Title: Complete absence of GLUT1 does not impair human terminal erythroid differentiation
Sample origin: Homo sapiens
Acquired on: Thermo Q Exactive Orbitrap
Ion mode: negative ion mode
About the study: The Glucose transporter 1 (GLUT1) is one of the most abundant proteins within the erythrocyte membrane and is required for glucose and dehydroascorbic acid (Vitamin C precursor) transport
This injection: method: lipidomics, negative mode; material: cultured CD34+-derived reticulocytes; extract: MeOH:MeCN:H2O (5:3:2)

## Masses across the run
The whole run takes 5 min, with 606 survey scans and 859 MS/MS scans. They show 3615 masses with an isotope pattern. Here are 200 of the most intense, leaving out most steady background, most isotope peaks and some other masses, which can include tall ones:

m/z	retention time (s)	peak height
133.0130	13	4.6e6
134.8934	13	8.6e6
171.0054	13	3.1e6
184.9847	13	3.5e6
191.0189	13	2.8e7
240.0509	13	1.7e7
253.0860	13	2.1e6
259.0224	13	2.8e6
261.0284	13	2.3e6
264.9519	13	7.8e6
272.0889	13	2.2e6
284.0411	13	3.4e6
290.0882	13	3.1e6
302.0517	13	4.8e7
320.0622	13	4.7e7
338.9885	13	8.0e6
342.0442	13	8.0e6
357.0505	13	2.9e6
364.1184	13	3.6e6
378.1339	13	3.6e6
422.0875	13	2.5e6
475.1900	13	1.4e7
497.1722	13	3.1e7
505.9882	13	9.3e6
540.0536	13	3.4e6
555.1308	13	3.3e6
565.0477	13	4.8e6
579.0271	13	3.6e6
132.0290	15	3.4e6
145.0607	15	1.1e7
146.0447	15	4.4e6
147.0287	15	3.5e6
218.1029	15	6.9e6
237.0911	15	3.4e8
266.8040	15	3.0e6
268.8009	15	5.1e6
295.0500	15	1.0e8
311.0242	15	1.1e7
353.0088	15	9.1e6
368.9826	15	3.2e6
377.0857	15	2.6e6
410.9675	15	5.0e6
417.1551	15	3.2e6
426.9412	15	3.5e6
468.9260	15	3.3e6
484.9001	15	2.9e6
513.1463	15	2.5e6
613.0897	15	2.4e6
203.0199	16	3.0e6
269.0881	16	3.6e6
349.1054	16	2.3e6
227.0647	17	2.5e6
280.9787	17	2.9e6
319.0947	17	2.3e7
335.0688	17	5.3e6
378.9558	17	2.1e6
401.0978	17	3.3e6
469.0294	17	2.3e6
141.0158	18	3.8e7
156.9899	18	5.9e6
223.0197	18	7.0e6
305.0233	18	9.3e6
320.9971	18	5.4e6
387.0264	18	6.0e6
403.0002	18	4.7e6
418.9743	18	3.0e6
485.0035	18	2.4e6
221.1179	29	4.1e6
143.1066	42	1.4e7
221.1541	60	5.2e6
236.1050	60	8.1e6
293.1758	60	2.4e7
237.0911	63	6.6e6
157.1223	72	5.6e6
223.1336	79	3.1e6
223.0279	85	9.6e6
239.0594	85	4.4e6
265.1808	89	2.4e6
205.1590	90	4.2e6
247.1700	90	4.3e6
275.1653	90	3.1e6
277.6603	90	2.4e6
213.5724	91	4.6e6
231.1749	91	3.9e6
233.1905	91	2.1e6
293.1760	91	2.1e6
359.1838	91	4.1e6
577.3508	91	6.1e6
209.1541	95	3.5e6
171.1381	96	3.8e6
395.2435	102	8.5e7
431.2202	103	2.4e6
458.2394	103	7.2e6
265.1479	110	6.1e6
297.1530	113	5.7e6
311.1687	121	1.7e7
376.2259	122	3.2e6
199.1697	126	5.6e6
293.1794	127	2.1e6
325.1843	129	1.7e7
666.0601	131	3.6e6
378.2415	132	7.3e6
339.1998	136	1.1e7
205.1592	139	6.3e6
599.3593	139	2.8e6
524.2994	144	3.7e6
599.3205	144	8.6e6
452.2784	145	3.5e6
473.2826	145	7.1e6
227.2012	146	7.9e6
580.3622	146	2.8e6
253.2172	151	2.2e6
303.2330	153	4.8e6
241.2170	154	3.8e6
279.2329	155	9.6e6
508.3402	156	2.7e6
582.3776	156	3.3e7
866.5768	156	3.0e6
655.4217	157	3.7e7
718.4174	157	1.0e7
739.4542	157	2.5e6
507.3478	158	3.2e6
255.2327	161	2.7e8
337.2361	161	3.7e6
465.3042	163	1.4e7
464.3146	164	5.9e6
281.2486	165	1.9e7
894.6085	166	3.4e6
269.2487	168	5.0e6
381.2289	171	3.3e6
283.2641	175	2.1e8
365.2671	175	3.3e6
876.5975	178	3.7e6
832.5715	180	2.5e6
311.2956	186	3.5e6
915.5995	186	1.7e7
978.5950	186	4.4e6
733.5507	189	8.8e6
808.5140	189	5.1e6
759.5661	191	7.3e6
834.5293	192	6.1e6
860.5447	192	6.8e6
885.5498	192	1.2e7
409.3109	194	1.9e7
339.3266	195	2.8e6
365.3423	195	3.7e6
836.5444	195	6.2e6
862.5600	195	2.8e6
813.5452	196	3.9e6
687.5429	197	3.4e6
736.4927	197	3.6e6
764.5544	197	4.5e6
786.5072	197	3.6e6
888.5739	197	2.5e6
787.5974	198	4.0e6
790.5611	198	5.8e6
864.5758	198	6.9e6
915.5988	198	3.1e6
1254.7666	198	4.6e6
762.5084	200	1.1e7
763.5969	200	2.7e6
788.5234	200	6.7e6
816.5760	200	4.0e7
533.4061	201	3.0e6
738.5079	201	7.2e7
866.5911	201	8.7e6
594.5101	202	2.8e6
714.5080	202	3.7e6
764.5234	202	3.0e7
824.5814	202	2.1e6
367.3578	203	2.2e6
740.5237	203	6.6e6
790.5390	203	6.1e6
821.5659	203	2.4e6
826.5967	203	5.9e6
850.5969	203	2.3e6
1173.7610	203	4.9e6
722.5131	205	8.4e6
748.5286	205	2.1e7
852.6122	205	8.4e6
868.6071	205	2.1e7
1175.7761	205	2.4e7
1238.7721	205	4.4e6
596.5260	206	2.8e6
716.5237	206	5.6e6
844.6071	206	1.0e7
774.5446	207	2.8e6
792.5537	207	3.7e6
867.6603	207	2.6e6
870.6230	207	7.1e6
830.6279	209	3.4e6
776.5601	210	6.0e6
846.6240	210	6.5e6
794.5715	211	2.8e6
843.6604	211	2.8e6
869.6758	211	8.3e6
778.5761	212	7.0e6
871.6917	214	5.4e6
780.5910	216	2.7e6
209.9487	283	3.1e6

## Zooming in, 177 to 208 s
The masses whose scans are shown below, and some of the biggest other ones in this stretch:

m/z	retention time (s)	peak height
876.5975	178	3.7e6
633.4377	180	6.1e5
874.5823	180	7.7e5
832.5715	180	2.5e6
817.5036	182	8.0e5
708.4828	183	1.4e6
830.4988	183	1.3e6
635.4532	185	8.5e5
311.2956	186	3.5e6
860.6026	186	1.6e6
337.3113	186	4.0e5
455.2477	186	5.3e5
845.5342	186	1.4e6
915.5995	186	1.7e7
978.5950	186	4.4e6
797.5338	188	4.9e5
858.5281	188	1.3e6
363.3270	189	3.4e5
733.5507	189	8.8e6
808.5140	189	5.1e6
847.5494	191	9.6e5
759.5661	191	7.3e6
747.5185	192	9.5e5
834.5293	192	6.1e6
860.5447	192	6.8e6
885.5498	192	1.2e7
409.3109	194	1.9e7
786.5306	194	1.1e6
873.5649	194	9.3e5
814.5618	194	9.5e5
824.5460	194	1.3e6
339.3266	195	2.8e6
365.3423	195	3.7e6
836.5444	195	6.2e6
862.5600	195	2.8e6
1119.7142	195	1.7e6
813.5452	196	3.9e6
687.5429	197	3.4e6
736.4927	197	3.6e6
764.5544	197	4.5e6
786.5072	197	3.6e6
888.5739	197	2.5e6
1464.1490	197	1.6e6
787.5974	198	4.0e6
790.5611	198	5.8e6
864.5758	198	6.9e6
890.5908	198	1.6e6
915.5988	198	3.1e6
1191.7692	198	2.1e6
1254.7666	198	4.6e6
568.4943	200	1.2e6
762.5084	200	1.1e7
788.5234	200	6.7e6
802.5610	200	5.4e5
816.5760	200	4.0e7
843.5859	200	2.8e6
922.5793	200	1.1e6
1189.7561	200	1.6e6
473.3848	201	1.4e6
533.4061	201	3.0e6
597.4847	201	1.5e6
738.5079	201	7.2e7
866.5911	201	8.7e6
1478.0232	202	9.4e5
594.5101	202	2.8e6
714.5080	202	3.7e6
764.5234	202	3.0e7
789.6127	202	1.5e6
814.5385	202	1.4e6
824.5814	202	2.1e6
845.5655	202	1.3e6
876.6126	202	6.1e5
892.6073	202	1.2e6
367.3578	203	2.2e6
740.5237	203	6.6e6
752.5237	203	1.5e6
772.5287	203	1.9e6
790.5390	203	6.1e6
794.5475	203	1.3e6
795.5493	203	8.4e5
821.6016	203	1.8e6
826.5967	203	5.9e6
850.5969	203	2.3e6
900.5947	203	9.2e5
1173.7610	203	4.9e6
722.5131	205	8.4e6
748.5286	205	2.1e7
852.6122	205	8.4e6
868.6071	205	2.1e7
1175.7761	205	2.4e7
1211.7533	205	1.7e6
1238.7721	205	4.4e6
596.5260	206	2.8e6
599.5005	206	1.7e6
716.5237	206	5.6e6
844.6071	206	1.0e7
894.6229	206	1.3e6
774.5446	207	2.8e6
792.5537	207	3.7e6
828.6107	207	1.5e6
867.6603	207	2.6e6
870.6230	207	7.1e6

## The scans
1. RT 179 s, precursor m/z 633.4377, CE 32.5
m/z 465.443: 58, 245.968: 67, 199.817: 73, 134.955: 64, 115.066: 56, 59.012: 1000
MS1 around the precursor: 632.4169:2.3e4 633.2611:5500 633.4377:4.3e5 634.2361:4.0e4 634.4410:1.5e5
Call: Ion formula probably C37H61O8-.

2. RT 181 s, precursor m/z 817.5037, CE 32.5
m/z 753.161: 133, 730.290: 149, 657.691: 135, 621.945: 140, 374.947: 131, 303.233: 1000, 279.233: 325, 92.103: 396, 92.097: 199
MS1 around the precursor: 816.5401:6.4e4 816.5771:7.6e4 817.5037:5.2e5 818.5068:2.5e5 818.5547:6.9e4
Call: Ion C46H74O10P-, likely [M-H]- of C46H75O10P; structure open. (p = 0.81).
Peaks:
m/z 303.233 C20H31O2-
m/z 279.233 C18H31O2-

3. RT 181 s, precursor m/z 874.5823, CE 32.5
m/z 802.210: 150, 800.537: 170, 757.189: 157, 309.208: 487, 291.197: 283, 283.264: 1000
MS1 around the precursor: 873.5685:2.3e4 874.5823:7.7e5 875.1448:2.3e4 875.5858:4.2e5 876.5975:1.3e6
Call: Ion C46H85NO12P-, likely [M+CH3COO]- of C44H82NO10P; structure open. A better scan would help confirm this. (p = 0.84).
Peaks:
m/z 309.208 C21H27NO-•
m/z 283.264 C18H35O2-

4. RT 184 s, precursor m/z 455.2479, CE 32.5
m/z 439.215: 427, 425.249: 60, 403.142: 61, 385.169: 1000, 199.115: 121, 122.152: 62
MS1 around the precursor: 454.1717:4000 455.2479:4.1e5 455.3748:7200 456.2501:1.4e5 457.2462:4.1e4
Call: Candidate ion formulas, none certain: C25H35N4O2S-, score 0.15. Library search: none.

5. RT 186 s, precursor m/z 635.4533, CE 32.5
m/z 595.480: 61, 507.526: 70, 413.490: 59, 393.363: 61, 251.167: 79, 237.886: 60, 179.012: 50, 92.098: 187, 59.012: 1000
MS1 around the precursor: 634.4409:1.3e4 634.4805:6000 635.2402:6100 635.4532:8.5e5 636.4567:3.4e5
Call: Ion formula probably C37H63O8-.

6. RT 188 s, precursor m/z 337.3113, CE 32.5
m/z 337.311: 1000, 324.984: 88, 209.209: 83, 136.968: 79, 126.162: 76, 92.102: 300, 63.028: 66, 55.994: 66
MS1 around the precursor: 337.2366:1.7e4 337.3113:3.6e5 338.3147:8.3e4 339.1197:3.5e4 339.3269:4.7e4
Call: Ion formula probably C22H41O2-.

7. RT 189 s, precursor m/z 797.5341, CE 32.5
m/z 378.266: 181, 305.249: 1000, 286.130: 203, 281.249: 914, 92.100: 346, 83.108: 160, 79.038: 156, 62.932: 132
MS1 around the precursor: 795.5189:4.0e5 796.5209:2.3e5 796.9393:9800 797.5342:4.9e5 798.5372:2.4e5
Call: Ion formula probably C44H78O10P-.

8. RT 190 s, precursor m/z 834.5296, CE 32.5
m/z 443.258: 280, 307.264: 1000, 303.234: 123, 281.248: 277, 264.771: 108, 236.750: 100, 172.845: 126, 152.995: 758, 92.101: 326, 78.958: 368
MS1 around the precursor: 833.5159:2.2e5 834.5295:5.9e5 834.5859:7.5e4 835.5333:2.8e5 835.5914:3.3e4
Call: Ion C46H77NO10P-, likely [M-H]- of C46H78NO10P; structure open. (p = 0.96).
Peaks:
m/z 443.258 C30H35O3-
m/z 281.248 C18H33O2-
m/z 152.995 C3H6O5P-

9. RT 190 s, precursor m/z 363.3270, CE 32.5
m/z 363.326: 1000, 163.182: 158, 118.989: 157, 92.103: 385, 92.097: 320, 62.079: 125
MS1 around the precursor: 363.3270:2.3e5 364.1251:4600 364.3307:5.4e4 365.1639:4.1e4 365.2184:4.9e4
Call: Ion formula probably C24H43O2-. Possibly formed in the source. Much of the strong signal is not assigned to this ion.

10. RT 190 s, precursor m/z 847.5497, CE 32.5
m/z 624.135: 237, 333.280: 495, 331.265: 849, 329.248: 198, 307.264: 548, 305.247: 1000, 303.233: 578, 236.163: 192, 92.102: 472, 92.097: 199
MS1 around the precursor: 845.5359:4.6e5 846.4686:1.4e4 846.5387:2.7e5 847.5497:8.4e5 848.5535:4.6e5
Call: Ion C48H80O10P-, likely [M-H]- of C48H81O10P; structure open.

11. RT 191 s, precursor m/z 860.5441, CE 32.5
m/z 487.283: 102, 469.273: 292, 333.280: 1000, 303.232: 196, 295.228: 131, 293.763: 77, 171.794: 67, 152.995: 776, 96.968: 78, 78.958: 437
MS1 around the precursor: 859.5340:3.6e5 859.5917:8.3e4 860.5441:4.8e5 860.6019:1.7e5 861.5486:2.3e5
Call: Ion C48H79NO10P-, likely [M-H]- of C48H80NO10P; structure open. (p = 0.97).
Peaks:
m/z 487.283 C25H44O7P-
m/z 469.273 C32H37O3-
m/z 333.280 C22H37O2-
m/z 303.232 C20H31O2-
m/z 295.228 C18H31O3-
m/z 152.995 C3H6O5P-

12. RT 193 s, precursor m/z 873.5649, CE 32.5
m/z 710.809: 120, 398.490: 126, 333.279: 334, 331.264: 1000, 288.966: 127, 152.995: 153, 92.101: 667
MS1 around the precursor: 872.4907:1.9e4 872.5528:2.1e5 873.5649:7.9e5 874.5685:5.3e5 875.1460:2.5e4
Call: Lipid: PG 22:4_22:4 (C50H83O10P, [M-H]-).
Peaks:
m/z 333.279 C22H37O2-
m/z 331.264 C22H35O2-
m/z 152.995 C3H6O5P-

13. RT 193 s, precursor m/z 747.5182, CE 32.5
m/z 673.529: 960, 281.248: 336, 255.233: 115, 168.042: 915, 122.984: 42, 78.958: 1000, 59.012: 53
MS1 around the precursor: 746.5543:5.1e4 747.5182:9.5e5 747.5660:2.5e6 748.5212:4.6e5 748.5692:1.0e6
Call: Ion formula C40H76O10P-; adduct and structure open. The spectrum may be mixed.

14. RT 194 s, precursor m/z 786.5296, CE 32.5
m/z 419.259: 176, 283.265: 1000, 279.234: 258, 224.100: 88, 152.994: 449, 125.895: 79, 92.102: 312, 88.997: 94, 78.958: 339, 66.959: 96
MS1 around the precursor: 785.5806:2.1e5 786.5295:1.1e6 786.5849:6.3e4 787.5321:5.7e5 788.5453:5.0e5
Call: Ion formula C42H77NO10P-; adduct and structure open. A better scan would help confirm this.

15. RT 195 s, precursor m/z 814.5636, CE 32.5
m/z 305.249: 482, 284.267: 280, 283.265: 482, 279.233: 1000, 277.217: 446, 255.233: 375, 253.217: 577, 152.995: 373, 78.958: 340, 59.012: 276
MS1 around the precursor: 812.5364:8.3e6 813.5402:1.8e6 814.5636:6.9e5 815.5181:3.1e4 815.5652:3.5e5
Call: phosphatidylcholine; PC 34:3; C42H78NO8P; [M+CH3COO]-.
Peaks:
m/z 279.233 C18H31O2-
m/z 277.217 C18H29O2-
m/z 255.233 C16H31O2-
m/z 253.217 C16H29O2-
m/z 152.995 C3H6O5P-

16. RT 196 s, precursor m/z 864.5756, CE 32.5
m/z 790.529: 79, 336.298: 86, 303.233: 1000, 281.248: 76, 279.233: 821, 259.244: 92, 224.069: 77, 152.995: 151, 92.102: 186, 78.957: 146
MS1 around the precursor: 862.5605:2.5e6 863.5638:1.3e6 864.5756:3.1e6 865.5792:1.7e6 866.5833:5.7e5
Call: Ion C48H83NO10P-, likely [M+CH3COO]- of C46H80NO8P; structure open. (p = 0.95).
Peaks:
m/z 303.233 C20H31O2-
m/z 281.248 C18H33O2-
m/z 279.233 C18H31O2-
m/z 224.069 C7H15NO5P-
m/z 152.995 C3H6O5P-

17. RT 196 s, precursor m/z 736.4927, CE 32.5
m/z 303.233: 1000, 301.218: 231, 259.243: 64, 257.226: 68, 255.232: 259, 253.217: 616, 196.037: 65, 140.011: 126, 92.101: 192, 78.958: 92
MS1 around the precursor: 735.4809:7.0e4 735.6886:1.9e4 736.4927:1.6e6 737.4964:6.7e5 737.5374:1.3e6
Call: Lipid: PE 36:5 (C41H72NO8P, [M-H]-). Sum composition; the individual chains are not resolved.
Peaks:
m/z 259.243 C19H31-
m/z 257.226 C19H29-
m/z 255.232 C16H31O2-
m/z 253.217 C16H29O2-
m/z 196.037 C5H11NO5P-
m/z 140.011 C2H7NO4P-

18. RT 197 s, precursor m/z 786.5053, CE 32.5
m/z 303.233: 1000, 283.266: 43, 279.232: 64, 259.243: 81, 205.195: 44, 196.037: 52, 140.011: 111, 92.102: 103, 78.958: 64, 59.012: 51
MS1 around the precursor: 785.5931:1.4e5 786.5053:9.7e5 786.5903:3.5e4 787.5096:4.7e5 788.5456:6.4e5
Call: Lipid PE 38:5 (C43H76NO8P, [M+Na-2H]-); chains and positions are not fixed. Another ion of the same compound would help confirm this. (p = 0.93).
Peaks:
m/z 303.233 C20H31O2-
m/z 279.232 C18H31O2-
m/z 259.243 C19H31-
m/z 205.195 C15H25-

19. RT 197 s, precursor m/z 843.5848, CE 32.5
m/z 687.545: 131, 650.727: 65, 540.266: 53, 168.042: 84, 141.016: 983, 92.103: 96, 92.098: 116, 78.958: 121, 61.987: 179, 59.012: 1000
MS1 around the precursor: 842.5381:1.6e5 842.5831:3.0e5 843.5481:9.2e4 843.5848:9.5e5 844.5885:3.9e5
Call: Ion formula probably C43H85N2NaO10P-. Another ion of the same compound would help confirm this.

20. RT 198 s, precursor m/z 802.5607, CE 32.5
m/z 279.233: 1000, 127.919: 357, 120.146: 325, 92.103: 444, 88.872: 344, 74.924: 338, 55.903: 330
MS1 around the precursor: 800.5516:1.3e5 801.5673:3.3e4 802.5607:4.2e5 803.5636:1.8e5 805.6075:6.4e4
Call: Probably PC 34:2, C42H80NO8P, as [M+HCOO]-. Much of the strong signal is not assigned to this ion.

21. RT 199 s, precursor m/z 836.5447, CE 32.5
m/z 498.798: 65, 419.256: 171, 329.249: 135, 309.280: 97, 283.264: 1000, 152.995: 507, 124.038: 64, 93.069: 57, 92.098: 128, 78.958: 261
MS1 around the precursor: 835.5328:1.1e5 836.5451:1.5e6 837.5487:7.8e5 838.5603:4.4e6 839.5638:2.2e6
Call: Elutes with scan 15, and the two masses fit one molecule, C42H78NO8P, as [M+CH3COO]- there and [M-H+CH3COONa]- here. Without that clue: Lipid PS 40:5 (C46H80NO10P, [M-H]-); chains and positions are not fixed. (p = 0.95).
Peaks:
m/z 329.249 C22H33O2-
m/z 309.280 C20H37O2-
m/z 283.264 C18H35O2-
m/z 152.995 C3H6O5P-

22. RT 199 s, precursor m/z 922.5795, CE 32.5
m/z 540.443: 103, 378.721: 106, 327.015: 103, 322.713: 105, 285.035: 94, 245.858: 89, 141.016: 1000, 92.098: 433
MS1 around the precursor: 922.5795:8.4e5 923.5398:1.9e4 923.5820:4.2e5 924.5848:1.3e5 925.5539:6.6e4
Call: Ion formula C48H86NNaO12P-; adduct and structure open. Another ion of the same compound would help confirm this. (p = 0.93).
Peaks:
m/z 141.016 C4H6NaO4-

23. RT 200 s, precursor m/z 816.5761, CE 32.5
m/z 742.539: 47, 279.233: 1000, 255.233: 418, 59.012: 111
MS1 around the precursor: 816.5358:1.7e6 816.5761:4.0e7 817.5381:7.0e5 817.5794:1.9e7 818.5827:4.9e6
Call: Appears at about the same time as scan 20, and together they fit one molecule, C42H80NO8P, as [M+HCOO]- there and [M+CH3COO]- here. [M+CH3COO]- of PC 16:0_18:2, C42H80NO8P (rule-based lipid annotation). Chain lengths come from the fragments; sn-positions and double-bond positions are open.
Peaks:
m/z 742.539 C41H77NO8P- (loss of C3H6O2)
m/z 279.233 C18H31O2-
m/z 255.233 C16H31O2-

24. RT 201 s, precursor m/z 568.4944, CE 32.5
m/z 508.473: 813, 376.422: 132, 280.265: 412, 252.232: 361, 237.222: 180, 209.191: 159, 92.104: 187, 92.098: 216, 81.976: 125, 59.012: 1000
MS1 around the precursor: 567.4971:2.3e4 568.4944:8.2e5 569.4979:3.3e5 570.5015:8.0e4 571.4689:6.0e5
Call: Ion formula C34H66NO5-; adduct and structure open.

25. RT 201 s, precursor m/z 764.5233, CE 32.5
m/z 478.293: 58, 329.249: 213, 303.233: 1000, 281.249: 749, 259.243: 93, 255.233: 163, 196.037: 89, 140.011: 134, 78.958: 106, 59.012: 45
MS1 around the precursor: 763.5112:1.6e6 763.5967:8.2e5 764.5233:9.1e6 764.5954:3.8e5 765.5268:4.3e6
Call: phosphatidylethanolamine; PE 18:1_20:4; C43H76NO8P; [M-H]-.
Peaks:
m/z 478.293 C23H45NO7P-
m/z 329.249 C22H33O2-
m/z 303.233 C20H31O2-
m/z 281.249 C18H33O2-
m/z 259.243 C19H31-
m/z 255.233 C16H31O2-
m/z 196.037 C5H11NO5P-
m/z 140.011 C2H7NO4P-

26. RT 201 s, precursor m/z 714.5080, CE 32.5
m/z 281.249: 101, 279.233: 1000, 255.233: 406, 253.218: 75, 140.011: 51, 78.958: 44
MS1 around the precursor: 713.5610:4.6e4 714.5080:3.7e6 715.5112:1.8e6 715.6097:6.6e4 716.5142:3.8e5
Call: phosphatidylethanolamine; PE 16:0_18:2; C39H74NO8P; [M-H]-. Chain lengths come from the fragments; sn-positions and double-bond positions are open.
Peaks:
m/z 279.233 C18H31O2-
m/z 255.233 C16H31O2-
m/z 140.011 C2H7NO4P-

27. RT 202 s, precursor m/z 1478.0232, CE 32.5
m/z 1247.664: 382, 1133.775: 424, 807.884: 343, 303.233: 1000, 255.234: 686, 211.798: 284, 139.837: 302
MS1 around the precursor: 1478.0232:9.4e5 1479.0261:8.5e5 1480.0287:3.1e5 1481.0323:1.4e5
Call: Ion formula C82H147N2O16P2-; adduct and structure open. Another ion of the same compound would help confirm this.

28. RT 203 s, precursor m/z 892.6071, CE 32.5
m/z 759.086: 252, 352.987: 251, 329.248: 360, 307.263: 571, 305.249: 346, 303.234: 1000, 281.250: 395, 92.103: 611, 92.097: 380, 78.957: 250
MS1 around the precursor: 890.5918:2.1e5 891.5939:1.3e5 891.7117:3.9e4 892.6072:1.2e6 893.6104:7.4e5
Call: Ion formula probably C50H87NO10P-.

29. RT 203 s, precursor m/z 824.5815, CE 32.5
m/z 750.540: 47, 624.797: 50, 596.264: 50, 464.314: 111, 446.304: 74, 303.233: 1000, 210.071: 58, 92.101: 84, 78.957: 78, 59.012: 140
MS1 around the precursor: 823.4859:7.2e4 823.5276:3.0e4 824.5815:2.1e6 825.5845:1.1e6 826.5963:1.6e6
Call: Ion C46H83NO9P-, likely [M+CH3COO]- of C44H80NO7P; structure open. (p = 0.93). Likely class: Glycerophospholipids.
Peaks:
m/z 750.540 C43H77NO7P- (loss of C3H6O2)
m/z 464.314 C23H47NO6P-
m/z 303.233 C20H31O2-

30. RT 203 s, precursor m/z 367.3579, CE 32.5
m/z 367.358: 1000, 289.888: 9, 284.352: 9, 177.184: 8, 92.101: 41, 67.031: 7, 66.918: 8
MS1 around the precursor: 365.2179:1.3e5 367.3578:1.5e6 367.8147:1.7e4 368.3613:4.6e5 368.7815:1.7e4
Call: Ion formula probably C24H47O2-.

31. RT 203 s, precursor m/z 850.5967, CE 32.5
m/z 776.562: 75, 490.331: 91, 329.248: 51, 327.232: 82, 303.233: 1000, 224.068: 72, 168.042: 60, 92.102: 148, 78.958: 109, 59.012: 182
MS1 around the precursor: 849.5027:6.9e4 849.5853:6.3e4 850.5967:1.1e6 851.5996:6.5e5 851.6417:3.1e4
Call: A weak lead: PC O-38:6, C46H82NO7P, [M+CH3COO]-. (p = 0.56).
Peaks:
m/z 490.331 C25H49NO6P-
m/z 329.248 C22H33O2-
m/z 327.232 C22H31O2-
m/z 303.233 C20H31O2-
m/z 224.068 C7H15NO5P-
m/z 168.042 C4H11NO4P-

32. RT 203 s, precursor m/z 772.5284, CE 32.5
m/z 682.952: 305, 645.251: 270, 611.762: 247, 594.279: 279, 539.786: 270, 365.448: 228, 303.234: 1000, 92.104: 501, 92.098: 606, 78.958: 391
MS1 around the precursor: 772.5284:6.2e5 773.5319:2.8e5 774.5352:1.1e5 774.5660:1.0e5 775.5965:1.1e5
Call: Ion formula probably C45H75NO7P-. Another ion of the same compound would help confirm this. Much of the strong signal is not assigned to this ion.

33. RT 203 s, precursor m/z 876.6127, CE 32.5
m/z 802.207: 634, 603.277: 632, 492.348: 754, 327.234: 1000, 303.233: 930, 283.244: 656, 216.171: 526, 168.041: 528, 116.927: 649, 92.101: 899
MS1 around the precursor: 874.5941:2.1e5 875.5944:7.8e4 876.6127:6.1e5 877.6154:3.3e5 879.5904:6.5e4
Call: Ion formula probably C50H87NO9P-. A better scan would help confirm this.

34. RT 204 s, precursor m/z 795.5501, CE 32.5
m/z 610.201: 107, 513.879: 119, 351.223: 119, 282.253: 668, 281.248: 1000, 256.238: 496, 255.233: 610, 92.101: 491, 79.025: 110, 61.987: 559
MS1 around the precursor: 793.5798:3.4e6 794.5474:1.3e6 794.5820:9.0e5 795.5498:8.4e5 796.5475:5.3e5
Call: Ion formula probably C42H82ClNO8P-. What was isolated is the M+1 isotope of that ion.

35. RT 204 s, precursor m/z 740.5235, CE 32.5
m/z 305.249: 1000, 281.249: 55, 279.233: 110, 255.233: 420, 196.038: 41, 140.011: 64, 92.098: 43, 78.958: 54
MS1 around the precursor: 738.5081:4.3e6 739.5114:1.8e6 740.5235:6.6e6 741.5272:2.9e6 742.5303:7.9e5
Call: [M-H]- of PE 16:0_20:3, C41H76NO8P (rule-based lipid annotation).
Peaks:
m/z 305.249 C20H33O2-
m/z 281.249 C18H33O2-
m/z 279.233 C18H31O2-
m/z 255.233 C16H31O2-
m/z 196.038 C5H11NO5P-
m/z 140.011 C2H7NO4P-

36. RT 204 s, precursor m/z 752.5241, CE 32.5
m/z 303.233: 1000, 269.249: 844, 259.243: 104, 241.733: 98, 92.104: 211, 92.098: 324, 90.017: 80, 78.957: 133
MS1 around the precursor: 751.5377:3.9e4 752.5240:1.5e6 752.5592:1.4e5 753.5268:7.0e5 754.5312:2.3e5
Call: Ion C42H75NO8P-, likely [M-H]- of C42H76NO8P; structure open. (p = 0.99).
Peaks:
m/z 269.249 C17H33O2-
m/z 259.243 C19H31-

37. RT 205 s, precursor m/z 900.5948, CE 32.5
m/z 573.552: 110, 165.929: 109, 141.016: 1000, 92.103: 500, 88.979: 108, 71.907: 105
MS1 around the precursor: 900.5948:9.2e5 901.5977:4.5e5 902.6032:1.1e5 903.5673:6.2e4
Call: Ion formula C48H87NO12P-; adduct and structure open. Another ion of the same compound would help confirm this. Much of the strong signal is not assigned to this ion.

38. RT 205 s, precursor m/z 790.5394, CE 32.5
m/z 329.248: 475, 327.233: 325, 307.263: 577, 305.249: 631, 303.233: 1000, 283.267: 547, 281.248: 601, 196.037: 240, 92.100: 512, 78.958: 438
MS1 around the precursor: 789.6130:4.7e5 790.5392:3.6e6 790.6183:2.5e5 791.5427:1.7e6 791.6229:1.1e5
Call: phosphatidylethanolamine; PE 40:6; C45H78NO8P; [M-H]-.
Peaks:
m/z 329.248 C22H33O2-
m/z 327.233 C22H31O2-
m/z 307.263 C20H35O2-
m/z 305.249 C20H33O2-
m/z 303.233 C20H31O2-
m/z 281.248 C18H33O2-
m/z 196.037 C5H11NO5P-

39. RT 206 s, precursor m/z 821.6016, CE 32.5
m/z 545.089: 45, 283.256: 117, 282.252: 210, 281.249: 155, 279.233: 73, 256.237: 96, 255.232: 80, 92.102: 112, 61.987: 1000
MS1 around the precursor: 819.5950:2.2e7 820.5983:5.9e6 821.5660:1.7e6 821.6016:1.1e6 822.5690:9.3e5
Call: Ion formula probably C43H86N2O10P-. Another ion of the same compound would help confirm this. The spectrum may be mixed.

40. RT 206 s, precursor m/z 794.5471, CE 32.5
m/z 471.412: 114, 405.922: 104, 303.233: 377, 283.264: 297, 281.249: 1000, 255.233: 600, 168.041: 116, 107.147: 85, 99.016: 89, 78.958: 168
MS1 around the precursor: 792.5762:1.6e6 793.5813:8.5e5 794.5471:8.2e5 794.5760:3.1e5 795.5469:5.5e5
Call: Ion formula probably C42H82ClNO8P-. A better scan would help confirm this. (p = 0.69).
Peaks:
m/z 303.233 C20H31O2-
m/z 283.264 C18H35O2-
m/z 255.233 C16H31O2-
m/z 168.041 C8H8O4-•

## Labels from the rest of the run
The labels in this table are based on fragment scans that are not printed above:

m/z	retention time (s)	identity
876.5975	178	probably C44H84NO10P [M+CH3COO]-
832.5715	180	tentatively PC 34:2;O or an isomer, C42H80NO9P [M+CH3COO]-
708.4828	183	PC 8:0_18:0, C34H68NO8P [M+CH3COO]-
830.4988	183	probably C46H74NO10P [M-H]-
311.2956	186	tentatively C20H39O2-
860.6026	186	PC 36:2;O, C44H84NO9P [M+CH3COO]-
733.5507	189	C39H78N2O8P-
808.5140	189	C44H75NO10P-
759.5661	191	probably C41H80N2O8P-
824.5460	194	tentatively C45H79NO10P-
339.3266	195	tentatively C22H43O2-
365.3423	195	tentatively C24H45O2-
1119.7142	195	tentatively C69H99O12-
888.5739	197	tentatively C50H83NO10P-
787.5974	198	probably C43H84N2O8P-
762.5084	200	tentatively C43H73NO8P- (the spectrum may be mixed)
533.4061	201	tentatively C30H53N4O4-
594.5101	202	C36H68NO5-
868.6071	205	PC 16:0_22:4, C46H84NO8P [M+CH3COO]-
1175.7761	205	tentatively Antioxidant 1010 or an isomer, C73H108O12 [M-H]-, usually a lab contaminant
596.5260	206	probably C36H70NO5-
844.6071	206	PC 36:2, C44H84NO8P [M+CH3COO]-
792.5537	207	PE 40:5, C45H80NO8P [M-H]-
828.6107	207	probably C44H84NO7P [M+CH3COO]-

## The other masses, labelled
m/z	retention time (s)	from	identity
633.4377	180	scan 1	tentatively C37H61O8-
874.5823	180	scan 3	probably C44H82NO10P [M+CH3COO]-
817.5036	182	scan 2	probably C46H75O10P [M-H]-
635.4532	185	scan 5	tentatively C37H63O8-
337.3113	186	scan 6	tentatively C22H41O2-
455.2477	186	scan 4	unknown
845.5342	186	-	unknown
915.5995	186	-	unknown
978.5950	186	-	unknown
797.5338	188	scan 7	tentatively C44H78O10P-
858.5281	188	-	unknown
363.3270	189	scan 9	tentatively C24H43O2- (the spectrum may be mixed)
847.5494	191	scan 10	probably C48H81O10P [M-H]-
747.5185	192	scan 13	probably C40H76O10P- (the spectrum may be mixed)
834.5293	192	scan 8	probably C46H78NO10P [M-H]-
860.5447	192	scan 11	probably C48H80NO10P [M-H]-
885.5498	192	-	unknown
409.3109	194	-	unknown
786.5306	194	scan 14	probably C42H77NO10P-
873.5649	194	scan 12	PG 22:4_22:4 or its isomer BMP, C50H83O10P [M-H]-
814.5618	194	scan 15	PC 34:3, C42H78NO8P [M+CH3COO]-
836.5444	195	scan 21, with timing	PS 40:5, C46H80NO10P [M-H]-, though it may just be [M-H+CH3COONa]- of the molecule that gives 814.5618 (PC 34:3)
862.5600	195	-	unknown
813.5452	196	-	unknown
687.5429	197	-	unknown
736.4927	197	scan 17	PE 36:5, C41H72NO8P [M-H]-
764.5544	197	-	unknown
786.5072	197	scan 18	likely PE 38:5, C43H76NO8P [M+Na-2H]-
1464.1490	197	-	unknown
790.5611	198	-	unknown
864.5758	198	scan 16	probably C46H80NO8P [M+CH3COO]-
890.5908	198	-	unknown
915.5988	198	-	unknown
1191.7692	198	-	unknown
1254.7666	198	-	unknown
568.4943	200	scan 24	probably C34H66NO5-
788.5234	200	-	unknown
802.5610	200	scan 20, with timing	probably [M+HCOO]- of the molecule that gives 816.5760 (PC 16:0_18:2)
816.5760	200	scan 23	PC 16:0_18:2, C42H80NO8P [M+CH3COO]-
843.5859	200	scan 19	tentatively C43H85N2NaO10P-
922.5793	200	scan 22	probably C48H86NNaO12P-
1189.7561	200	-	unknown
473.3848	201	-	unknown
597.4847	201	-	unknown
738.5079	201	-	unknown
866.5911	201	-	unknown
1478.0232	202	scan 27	probably C82H147N2O16P2-
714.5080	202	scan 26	PE 16:0_18:2, C39H74NO8P [M-H]-
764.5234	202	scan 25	PE 18:1_20:4, C43H76NO8P [M-H]-
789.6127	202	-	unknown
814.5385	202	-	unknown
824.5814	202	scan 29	probably C44H80NO7P [M+CH3COO]-
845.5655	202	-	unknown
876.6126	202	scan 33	tentatively C50H87NO9P-
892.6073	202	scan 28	tentatively C50H87NO10P-
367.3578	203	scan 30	tentatively C24H47O2-
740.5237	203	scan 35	PE 16:0_20:3, C41H76NO8P [M-H]-
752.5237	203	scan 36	probably C42H76NO8P [M-H]-
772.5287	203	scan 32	tentatively C45H75NO7P- (the spectrum may be mixed)
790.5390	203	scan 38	PE 40:6, C45H78NO8P [M-H]-
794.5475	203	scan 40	tentatively C42H82ClNO8P-
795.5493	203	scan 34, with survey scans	probably an isotope peak of 794.5475
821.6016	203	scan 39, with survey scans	probably an isotope peak of 818.5917, and not the ion that its scan alone suggests
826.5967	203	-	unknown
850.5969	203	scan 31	tentatively PC O-38:6, C46H82NO7P [M+CH3COO]-
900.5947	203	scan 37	probably C48H87NO12P- (the spectrum may be mixed)
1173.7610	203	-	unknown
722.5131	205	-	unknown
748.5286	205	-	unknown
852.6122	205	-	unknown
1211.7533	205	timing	probably [M+Cl]- of the molecule that gives 1175.7761 (tentatively Antioxidant 1010 or an isomer), usually a lab contaminant
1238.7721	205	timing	probably [M+NO3]- of the molecule that gives 1175.7761 (tentatively Antioxidant 1010 or an isomer), usually a lab contaminant
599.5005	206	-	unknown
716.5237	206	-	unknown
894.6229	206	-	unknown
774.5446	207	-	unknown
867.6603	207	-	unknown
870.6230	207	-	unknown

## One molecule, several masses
- At 200 s, 2 masses probably come from one molecule, PC 16:0_18:2 (C42H80NO8P): 816.5760 [M+CH3COO]- and 802.5610 [M+HCOO]-.
- At 205 s, 3 masses probably come from one molecule, tentatively Antioxidant 1010 or an isomer (C73H108O12), usually a lab contaminant: 1175.7761 [M-H]-, 1211.7533 [M+Cl]- and 1238.7721 [M+NO3]-.